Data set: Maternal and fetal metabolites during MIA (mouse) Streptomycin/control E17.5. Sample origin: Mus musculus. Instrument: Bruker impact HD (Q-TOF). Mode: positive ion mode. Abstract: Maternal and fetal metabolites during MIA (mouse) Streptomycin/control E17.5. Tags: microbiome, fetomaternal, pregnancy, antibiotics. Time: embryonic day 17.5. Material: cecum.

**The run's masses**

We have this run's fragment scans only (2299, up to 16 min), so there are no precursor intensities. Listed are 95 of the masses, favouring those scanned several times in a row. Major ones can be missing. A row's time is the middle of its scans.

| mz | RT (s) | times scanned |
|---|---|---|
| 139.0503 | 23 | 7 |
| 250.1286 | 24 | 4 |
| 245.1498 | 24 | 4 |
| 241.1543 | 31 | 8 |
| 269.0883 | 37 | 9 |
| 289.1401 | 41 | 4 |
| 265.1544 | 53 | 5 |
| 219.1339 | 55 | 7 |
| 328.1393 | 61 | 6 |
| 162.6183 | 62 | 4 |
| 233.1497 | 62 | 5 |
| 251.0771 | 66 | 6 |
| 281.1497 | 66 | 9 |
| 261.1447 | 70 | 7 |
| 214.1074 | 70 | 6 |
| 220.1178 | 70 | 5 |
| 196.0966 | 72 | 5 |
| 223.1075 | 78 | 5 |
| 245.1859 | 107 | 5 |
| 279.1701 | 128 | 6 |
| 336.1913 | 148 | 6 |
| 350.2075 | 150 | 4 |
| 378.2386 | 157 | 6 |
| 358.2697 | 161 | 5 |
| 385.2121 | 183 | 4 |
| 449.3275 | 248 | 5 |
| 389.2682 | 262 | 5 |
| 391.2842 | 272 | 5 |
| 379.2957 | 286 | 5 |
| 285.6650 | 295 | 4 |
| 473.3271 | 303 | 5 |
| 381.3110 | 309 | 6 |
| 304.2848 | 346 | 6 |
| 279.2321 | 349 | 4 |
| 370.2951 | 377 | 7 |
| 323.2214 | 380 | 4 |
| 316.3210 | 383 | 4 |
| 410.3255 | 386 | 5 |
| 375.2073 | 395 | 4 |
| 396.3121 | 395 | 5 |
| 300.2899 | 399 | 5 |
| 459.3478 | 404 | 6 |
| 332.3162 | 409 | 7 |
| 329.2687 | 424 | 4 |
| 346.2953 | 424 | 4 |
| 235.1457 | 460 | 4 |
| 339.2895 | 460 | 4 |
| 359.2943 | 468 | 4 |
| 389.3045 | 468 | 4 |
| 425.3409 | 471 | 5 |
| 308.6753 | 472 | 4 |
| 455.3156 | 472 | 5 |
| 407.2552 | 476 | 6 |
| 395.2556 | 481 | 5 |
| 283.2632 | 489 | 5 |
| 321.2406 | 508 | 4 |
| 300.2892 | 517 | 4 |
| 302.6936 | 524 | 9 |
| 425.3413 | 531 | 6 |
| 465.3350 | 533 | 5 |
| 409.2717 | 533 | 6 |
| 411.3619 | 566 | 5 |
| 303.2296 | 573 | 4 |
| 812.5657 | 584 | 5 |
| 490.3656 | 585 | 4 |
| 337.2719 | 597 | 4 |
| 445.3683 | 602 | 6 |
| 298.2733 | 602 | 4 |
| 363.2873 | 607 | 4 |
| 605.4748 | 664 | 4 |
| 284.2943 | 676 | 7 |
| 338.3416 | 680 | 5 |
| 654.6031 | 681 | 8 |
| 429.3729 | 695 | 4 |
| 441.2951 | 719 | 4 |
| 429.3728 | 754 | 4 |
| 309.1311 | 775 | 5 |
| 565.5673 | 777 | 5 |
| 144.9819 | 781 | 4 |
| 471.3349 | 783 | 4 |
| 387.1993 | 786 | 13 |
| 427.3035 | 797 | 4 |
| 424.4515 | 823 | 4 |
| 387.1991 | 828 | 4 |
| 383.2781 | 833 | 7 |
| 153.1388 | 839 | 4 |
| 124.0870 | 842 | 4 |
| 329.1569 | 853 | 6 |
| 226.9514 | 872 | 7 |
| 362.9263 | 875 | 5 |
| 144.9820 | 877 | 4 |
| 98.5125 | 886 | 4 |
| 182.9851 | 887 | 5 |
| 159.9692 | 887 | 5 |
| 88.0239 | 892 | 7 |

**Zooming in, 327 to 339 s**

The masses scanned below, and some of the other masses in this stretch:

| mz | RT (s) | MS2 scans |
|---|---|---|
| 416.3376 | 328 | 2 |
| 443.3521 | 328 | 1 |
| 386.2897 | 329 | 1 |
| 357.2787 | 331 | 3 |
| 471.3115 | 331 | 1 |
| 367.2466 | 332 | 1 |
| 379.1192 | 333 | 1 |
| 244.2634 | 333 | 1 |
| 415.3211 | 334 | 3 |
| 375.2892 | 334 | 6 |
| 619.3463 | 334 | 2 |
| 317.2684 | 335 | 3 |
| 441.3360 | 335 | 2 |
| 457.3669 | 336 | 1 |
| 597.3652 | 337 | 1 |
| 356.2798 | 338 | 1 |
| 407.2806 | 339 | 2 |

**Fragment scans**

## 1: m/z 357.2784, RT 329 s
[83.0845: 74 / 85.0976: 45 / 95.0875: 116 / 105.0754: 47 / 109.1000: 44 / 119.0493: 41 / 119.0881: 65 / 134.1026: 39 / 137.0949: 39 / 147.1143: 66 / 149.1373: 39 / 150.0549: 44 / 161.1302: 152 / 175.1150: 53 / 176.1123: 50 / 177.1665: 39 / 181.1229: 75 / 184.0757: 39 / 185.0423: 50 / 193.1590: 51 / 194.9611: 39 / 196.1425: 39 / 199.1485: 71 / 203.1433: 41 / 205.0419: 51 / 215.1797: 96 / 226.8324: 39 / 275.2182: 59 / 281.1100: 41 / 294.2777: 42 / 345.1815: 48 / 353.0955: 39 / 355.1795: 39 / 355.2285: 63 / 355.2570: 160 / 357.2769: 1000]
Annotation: Composition C24H37O2+; not identified further. A better scan would help confirm this.

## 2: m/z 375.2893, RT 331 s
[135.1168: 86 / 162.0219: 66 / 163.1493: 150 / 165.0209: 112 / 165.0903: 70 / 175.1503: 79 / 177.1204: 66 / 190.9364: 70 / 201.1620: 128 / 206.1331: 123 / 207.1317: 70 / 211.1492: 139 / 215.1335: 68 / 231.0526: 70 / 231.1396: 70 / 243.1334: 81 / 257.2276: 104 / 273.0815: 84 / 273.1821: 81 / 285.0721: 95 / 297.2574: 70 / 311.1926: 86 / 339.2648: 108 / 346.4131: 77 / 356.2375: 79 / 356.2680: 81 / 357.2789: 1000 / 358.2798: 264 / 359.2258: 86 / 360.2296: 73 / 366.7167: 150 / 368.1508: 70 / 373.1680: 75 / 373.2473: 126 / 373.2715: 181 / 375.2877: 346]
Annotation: Composition C24H39O3+; not identified further.

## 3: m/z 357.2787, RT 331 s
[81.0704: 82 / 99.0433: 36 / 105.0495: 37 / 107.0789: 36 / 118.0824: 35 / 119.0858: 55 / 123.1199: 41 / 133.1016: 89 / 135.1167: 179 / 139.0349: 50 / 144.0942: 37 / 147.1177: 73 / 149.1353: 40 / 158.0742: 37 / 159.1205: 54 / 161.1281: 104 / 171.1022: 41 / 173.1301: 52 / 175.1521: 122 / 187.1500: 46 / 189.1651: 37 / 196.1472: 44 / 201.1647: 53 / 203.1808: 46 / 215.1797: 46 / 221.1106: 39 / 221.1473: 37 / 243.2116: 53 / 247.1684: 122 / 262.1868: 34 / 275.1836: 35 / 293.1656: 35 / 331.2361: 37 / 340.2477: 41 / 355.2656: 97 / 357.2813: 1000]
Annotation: Low-mass fragments fit 147.1177 C11H15+, 135.1167 C10H15+, 133.1016 C10H13+, 119.0858 C9H11+, 81.0704 C6H9+. No formula scored well. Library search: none.

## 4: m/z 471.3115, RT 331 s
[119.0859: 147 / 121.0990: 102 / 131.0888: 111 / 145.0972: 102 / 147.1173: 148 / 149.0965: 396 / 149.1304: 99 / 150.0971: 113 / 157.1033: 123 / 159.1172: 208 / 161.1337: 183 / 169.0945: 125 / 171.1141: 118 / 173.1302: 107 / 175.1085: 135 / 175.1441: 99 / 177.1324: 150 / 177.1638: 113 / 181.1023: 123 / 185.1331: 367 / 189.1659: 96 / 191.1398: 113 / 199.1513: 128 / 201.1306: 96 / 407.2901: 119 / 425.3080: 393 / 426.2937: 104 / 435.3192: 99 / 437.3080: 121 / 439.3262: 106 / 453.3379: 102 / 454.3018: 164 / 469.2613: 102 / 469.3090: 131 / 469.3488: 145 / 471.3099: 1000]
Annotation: Composition C29H43O5+; not identified further.

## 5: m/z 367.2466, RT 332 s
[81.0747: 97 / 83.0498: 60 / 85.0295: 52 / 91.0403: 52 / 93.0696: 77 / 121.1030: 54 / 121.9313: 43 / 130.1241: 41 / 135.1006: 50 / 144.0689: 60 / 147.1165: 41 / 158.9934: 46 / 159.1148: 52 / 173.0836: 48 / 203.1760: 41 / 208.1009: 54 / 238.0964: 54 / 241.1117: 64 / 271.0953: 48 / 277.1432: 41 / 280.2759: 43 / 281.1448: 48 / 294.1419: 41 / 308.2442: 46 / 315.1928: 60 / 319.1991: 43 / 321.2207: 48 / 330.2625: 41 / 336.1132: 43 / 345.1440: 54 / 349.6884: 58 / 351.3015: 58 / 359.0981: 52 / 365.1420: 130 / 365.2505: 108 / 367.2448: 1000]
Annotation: Ion formula probably C21H35O5+. This spectrum alone may not be enough to confirm it.

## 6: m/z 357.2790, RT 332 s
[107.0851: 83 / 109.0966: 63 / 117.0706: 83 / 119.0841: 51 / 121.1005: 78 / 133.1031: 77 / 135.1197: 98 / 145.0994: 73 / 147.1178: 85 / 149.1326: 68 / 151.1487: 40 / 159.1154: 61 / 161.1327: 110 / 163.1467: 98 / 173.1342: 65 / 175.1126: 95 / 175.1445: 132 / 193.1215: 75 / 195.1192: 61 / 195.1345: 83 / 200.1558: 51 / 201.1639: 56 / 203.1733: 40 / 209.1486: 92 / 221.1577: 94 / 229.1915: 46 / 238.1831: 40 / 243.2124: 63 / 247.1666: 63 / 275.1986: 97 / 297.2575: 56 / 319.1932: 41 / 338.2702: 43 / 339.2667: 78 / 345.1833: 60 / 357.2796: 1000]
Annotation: Composition C24H37O2+; not identified further.

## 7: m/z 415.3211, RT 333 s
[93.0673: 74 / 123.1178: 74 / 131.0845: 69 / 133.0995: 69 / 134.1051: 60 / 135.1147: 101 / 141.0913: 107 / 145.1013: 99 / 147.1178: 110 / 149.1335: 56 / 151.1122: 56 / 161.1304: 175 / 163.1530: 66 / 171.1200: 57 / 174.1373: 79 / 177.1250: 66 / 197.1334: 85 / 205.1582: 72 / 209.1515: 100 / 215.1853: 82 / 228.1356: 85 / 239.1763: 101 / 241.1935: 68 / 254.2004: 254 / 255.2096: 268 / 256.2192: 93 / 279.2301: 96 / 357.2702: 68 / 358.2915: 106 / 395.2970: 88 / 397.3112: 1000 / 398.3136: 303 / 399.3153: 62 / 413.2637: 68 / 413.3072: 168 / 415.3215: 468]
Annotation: Composition C27H43O3+; not identified further. Likely class: Steroids and steroid derivatives.
Assigned peaks: m/z 123.1178 C9H15+; m/z 131.0845 C10H11+; m/z 141.0913 C8H13O2+; m/z 145.1013 C11H13+; m/z 147.1178 C11H15+; m/z 149.1335 C11H17+; m/z 151.1122 C10H15O+; m/z 197.1334 C15H17+; m/z 205.1582 C14H21O+; m/z 241.1935 C18H25+; m/z 255.2096 C19H27+; m/z 279.2301 C18H31O2+; m/z 397.3112 C27H41O2+ (H2O lost); m/z 415.3215 precursor

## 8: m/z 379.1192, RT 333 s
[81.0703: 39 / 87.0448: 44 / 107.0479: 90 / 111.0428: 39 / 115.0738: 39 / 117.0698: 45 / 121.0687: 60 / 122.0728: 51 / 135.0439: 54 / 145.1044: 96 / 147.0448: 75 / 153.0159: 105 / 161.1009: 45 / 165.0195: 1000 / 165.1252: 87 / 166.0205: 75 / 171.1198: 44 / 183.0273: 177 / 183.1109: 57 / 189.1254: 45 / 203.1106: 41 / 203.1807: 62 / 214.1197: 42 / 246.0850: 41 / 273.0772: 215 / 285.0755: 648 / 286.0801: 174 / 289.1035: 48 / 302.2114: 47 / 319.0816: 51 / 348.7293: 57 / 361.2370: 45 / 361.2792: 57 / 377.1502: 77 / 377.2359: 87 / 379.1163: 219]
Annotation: No formula scored well. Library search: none.

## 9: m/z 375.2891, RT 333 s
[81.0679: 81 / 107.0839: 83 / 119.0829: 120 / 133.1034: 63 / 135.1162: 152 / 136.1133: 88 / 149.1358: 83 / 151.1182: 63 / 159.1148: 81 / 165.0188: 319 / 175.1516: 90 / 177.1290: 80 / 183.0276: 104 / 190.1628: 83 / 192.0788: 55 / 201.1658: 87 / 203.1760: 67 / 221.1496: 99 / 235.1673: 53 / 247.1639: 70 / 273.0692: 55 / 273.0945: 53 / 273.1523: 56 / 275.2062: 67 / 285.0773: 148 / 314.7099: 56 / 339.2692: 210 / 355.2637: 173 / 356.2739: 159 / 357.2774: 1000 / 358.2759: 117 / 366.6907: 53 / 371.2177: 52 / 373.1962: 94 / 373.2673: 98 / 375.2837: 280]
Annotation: Composition C24H39O3+; not identified further. Likely class: Steroids and steroid derivatives.
Assigned peaks: m/z 135.1162 C10H15+; m/z 339.2692 C24H35O+ (2 H2O lost); m/z 357.2774 C24H37O2+ (H2O lost)

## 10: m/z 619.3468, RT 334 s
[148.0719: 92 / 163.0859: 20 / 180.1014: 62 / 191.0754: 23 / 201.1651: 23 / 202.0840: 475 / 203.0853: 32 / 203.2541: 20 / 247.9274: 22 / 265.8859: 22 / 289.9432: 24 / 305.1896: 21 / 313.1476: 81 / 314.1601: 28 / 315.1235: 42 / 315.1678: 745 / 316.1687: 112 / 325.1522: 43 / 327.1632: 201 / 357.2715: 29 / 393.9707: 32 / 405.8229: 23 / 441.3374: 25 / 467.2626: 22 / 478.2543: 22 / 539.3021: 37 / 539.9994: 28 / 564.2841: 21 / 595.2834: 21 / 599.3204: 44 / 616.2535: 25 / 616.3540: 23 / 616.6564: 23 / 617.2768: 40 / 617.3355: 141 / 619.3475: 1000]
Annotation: Tentatively Stercobilinogen, CCC1C(=O)NC(Cc2[nH]c(Cc3[nH]c(CC4NC(=O)C(C)C4CC)c(C)c3CCC(=O)O)c(CCC(=O)O)c2C)C1C (C33H48N4O6, [M+Na]+). Likely class: Tetrapyrroles and derivatives.
Structure candidates for C33H48N4O6 [M+Na]+, most likely first: Stercobilinogen, CCC1C(=O)NC(Cc2[nH]c(Cc3[nH]c(CC4NC(=O)C(C)C4CC)c(C)c3CCC(=O)O)c(CCC(=O)O)c2C)C1C, p=0.66; not listed, p=0.34
Assigned peaks: m/z 148.0719 C4H10N3O3+; m/z 180.1014 C10H14NO2+; m/z 313.1476 C11H22N4NaO5+; m/z 619.3475 precursor

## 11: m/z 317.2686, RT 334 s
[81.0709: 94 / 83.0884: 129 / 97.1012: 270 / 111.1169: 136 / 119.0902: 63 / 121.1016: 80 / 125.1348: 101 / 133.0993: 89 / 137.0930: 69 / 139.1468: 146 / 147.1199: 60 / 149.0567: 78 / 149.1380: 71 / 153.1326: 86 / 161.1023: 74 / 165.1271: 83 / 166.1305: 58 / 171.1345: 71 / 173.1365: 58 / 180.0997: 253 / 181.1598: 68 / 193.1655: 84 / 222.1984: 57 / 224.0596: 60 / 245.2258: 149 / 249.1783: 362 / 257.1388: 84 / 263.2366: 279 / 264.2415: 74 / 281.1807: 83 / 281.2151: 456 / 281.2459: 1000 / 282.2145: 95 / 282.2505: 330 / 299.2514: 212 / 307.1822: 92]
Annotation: Likely formula C18H36O4 ([M+H]+, ion C18H37O4+).

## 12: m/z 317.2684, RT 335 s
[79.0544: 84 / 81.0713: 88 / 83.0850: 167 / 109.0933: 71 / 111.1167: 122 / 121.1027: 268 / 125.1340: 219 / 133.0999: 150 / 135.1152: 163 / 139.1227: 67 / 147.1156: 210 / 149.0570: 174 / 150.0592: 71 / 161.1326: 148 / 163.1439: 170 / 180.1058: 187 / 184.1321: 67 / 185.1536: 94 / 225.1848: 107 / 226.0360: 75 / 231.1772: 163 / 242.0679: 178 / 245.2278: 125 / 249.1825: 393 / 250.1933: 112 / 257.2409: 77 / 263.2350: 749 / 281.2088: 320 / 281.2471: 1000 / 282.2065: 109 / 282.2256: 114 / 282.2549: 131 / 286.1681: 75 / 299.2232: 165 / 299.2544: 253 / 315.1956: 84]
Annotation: Likely formula C18H36O4 ([M+H]+, ion C18H37O4+).

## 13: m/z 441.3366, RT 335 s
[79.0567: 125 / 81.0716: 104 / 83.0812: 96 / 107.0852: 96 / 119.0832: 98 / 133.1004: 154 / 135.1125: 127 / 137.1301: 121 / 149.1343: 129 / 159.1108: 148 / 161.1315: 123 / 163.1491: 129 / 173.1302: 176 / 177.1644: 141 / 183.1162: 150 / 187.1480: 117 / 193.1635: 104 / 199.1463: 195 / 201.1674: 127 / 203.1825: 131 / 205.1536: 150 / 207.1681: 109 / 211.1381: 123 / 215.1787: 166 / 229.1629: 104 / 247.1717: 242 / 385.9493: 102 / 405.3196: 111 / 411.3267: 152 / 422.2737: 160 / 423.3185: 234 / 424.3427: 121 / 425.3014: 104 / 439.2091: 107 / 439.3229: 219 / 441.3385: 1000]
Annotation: Ion formula probably C29H45O3+.

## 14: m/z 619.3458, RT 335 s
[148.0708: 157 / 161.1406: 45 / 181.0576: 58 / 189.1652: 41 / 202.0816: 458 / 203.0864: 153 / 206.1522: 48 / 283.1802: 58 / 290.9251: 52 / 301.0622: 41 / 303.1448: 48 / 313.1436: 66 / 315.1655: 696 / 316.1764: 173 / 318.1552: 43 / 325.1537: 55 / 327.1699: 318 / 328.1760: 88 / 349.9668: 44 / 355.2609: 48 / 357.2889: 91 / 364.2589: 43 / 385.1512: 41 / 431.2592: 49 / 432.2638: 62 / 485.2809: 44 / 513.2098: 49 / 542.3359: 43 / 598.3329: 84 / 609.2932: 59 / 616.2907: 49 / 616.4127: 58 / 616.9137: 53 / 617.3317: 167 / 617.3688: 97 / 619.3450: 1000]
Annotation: Tentatively Stercobilinogen, CCC1C(=O)NC(Cc2[nH]c(Cc3[nH]c(CC4NC(=O)C(C)C4CC)c(C)c3CCC(=O)O)c(CCC(=O)O)c2C)C1C (C33H48N4O6, [M+Na]+). Likely class: Tetrapyrroles and derivatives. A better scan would help confirm this.
Structure candidates for C33H48N4O6 [M+Na]+, most likely first: Stercobilinogen, CCC1C(=O)NC(Cc2[nH]c(Cc3[nH]c(CC4NC(=O)C(C)C4CC)c(C)c3CCC(=O)O)c(CCC(=O)O)c2C)C1C, p=0.63; not listed, p=0.37
Assigned peaks: m/z 148.0708 C4H10N3O3+; m/z 161.1406 C6H17N4O+; m/z 189.1652 C14H21+; m/z 202.0816 C7H12N3O4+; m/z 206.1522 C11H21NNaO+; m/z 542.3359 C32H45N3NaO3+ (CH3NO3 lost); m/z 619.3450 precursor

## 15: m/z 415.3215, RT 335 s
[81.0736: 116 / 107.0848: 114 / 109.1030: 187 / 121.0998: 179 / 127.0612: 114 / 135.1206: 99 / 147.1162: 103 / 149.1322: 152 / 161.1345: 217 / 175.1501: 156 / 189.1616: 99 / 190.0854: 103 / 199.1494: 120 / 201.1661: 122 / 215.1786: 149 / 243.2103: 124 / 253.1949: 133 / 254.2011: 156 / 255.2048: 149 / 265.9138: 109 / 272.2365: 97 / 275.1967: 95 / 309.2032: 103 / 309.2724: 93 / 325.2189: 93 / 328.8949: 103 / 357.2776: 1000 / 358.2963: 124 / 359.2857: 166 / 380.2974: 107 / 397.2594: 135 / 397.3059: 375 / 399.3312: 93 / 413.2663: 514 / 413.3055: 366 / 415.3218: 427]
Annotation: Composition C27H43O3+; not identified further.

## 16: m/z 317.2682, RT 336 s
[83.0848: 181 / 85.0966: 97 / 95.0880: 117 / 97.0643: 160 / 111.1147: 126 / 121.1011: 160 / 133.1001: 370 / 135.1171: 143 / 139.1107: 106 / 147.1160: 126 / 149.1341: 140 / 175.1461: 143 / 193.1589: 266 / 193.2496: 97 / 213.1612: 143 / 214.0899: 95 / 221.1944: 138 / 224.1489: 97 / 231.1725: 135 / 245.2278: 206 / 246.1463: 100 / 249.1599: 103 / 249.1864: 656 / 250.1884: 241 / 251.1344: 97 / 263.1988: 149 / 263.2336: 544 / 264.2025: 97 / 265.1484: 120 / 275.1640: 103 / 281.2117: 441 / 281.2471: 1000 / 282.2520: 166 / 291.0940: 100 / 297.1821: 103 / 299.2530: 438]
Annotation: Ion formula probably C18H37O4+. Some main peaks are unassigned, so the spectrum may be mixed.

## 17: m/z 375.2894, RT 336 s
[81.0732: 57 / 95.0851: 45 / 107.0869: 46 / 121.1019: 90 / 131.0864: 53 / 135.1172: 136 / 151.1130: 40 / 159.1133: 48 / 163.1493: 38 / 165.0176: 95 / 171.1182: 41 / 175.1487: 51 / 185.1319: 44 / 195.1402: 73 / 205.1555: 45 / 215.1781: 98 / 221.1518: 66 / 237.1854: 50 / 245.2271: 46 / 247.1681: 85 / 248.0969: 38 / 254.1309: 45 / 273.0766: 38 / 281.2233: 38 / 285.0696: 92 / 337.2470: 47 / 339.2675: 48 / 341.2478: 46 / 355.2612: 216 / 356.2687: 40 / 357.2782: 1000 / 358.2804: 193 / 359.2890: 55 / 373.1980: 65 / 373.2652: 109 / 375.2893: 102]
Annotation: Composition C24H39O3+; not identified further. Likely class: Steroids and steroid derivatives.
Assigned peaks: m/z 95.0851 C7H11+; m/z 121.1019 C9H13+; m/z 131.0864 C10H11+; m/z 135.1172 C10H15+; m/z 151.1130 C10H15O+; m/z 171.1182 C13H15+; m/z 175.1487 C13H19+; m/z 185.1319 C14H17+; m/z 215.1781 C16H23+; m/z 237.1854 C15H25O2+; m/z 245.2271 C18H29+; m/z 247.1681 C16H23O2+; m/z 339.2675 C24H35O+ (2 H2O lost); m/z 341.2478 C23H33O2+; m/z 357.2782 C24H37O2+ (H2O lost); m/z 375.2893 precursor

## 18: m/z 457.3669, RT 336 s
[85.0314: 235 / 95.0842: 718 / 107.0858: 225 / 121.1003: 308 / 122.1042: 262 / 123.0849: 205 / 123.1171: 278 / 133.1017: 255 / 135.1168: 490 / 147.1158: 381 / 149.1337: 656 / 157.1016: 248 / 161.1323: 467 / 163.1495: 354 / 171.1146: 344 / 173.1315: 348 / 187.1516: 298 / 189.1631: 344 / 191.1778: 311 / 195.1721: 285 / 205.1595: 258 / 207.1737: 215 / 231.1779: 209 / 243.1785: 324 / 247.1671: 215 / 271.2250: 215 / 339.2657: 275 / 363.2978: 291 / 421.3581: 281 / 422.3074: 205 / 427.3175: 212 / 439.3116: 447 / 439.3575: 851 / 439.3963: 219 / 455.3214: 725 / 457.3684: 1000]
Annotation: Composition C30H49O3+; not identified further.
Assigned peaks: m/z 107.0858 C8H11+; m/z 121.1003 C9H13+; m/z 123.1171 C9H15+; m/z 133.1017 C10H13+; m/z 135.1168 C10H15+; m/z 147.1158 C11H15+; m/z 149.1337 C11H17+; m/z 157.1016 C12H13+; m/z 161.1323 C12H17+; m/z 163.1495 C12H19+; m/z 173.1315 C13H17+; m/z 189.1631 C14H21+; m/z 205.1595 C14H21O+; m/z 207.1737 C14H23O+; m/z 271.2250 C16H31O3+; m/z 339.2657 C24H35O+; m/z 427.3175 C28H43O3+ (C2H6 lost); m/z 439.3575 C30H47O2+ (H2O lost); m/z 457.3684 precursor

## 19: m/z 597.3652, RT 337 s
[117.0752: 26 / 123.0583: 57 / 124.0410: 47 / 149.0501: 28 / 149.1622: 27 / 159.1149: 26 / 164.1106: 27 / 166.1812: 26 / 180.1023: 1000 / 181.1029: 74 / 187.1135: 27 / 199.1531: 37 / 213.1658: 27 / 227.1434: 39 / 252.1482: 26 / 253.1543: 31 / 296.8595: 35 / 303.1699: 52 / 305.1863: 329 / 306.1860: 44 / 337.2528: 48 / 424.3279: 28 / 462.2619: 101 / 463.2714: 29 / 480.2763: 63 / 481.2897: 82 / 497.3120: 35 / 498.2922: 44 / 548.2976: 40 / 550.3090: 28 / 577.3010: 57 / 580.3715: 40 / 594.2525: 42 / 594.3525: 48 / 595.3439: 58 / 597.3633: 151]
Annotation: Comes out with scan 10, and together they fit one molecule, C33H48N4O6, as [M+Na]+ there and [M+H]+ here. Likely Stercobilinogen, CCC1C(=O)NC(Cc2[nH]c(Cc3[nH]c(CC4NC(=O)C(C)C4CC)c(C)c3CCC(=O)O)c(CCC(=O)O)c2C)C1C (C33H48N4O6, [M+H]+).
Structure candidates for C33H48N4O6 [M+H]+, most likely first: Stercobilinogen, CCC1C(=O)NC(Cc2[nH]c(Cc3[nH]c(CC4NC(=O)C(C)C4CC)c(C)c3CCC(=O)O)c(CCC(=O)O)c2C)C1C, p=0.72; not listed, p=0.28
Assigned peaks: m/z 180.1023 C10H14NO2+; m/z 303.1699 C17H23N2O3+; m/z 305.1863 C17H25N2O3+; m/z 306.1860 C21H24NO+; m/z 337.2528 C24H33O+; m/z 480.2763 C29H38NO5+; m/z 597.3633 precursor

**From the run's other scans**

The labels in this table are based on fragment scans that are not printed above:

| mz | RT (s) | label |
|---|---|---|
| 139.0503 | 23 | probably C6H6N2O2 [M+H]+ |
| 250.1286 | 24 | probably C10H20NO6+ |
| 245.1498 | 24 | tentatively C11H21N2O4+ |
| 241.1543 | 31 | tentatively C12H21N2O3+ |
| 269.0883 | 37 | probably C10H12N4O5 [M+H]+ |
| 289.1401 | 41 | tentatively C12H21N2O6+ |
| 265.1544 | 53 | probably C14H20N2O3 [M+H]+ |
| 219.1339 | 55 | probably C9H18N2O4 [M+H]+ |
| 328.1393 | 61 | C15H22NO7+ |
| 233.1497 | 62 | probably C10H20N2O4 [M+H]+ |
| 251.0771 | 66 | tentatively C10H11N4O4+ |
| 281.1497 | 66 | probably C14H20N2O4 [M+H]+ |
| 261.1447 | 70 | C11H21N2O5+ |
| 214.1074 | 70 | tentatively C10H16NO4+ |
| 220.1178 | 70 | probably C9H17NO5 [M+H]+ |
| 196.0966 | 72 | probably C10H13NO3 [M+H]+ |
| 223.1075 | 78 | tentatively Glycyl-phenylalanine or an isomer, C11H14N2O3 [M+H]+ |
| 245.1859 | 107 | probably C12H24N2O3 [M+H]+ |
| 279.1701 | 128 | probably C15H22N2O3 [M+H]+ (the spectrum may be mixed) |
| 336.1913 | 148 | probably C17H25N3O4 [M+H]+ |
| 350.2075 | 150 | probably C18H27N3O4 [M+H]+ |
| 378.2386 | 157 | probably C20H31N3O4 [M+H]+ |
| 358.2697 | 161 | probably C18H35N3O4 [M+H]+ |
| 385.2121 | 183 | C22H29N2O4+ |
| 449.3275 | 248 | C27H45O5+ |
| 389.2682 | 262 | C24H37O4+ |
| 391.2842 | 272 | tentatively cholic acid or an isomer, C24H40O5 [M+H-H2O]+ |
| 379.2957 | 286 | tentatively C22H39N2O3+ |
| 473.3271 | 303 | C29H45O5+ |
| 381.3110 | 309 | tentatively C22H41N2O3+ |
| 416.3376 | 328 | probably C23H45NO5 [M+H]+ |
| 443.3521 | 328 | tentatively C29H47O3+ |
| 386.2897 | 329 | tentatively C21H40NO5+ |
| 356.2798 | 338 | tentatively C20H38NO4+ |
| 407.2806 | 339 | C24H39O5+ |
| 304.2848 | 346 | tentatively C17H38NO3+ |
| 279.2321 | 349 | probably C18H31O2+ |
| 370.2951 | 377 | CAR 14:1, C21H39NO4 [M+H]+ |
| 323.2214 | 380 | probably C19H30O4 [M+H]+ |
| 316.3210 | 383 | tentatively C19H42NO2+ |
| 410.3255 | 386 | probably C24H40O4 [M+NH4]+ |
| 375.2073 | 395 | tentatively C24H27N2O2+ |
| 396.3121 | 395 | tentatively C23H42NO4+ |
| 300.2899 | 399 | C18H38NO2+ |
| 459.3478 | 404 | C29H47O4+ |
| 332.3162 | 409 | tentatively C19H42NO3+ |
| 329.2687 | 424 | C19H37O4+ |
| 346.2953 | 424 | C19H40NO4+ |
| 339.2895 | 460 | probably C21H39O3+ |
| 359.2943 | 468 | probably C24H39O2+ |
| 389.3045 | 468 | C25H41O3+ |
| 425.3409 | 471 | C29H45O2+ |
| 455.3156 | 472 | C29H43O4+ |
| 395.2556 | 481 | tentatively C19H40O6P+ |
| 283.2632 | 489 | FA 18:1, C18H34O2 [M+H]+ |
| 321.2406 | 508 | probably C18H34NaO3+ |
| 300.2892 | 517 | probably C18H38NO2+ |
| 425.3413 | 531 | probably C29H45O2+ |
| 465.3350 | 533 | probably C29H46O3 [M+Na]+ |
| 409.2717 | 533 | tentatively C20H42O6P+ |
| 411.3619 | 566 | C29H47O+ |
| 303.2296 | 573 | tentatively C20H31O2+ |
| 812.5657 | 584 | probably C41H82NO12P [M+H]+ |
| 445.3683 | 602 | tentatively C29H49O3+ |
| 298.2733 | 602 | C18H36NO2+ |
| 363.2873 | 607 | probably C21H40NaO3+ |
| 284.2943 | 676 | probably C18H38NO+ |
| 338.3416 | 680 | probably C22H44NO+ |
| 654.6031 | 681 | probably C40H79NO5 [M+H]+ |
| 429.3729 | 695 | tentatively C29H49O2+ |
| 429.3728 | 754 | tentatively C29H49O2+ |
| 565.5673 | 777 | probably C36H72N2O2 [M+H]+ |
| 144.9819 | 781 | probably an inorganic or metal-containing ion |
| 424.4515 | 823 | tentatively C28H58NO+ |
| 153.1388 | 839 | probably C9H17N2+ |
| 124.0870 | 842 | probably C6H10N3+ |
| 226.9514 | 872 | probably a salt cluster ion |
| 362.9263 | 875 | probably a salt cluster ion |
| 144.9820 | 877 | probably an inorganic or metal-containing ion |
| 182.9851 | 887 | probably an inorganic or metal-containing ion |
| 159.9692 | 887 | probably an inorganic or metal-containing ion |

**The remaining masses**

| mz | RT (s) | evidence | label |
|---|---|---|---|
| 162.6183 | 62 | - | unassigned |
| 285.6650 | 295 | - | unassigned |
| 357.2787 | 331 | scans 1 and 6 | probably C24H37O2+ |
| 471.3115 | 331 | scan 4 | probably C29H43O5+ |
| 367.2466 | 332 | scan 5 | tentatively C21H35O5+ |
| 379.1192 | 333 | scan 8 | unassigned |
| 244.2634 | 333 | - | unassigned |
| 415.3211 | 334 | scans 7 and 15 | C27H43O3+ |
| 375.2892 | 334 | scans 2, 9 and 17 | probably C24H39O3+ |
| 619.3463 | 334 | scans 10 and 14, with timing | probably [M+Na]+ of the molecule that gives 597.3652 (likely Stercobilinogen) |
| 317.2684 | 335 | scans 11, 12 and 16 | probably C18H36O4 [M+H]+ |
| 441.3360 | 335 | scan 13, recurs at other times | tentatively C29H45O3+ (perhaps background, or a peak's tail) |
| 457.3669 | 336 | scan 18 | C30H49O3+ |
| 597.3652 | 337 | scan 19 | likely Stercobilinogen, C33H48N4O6 [M+H]+ |
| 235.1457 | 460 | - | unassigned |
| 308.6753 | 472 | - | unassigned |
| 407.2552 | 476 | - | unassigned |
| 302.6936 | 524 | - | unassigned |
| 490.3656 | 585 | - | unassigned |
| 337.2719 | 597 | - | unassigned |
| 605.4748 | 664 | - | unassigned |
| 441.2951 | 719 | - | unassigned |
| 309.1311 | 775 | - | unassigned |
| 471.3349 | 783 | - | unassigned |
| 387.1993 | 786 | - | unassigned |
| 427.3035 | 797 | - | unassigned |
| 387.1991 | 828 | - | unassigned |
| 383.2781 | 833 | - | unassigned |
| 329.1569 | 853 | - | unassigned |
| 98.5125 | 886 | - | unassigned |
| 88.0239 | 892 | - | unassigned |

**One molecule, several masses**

- At 337 s, 2 masses probably come from one molecule, likely Stercobilinogen (C33H48N4O6): 597.3652 [M+H]+ and 619.3463 [M+Na]+.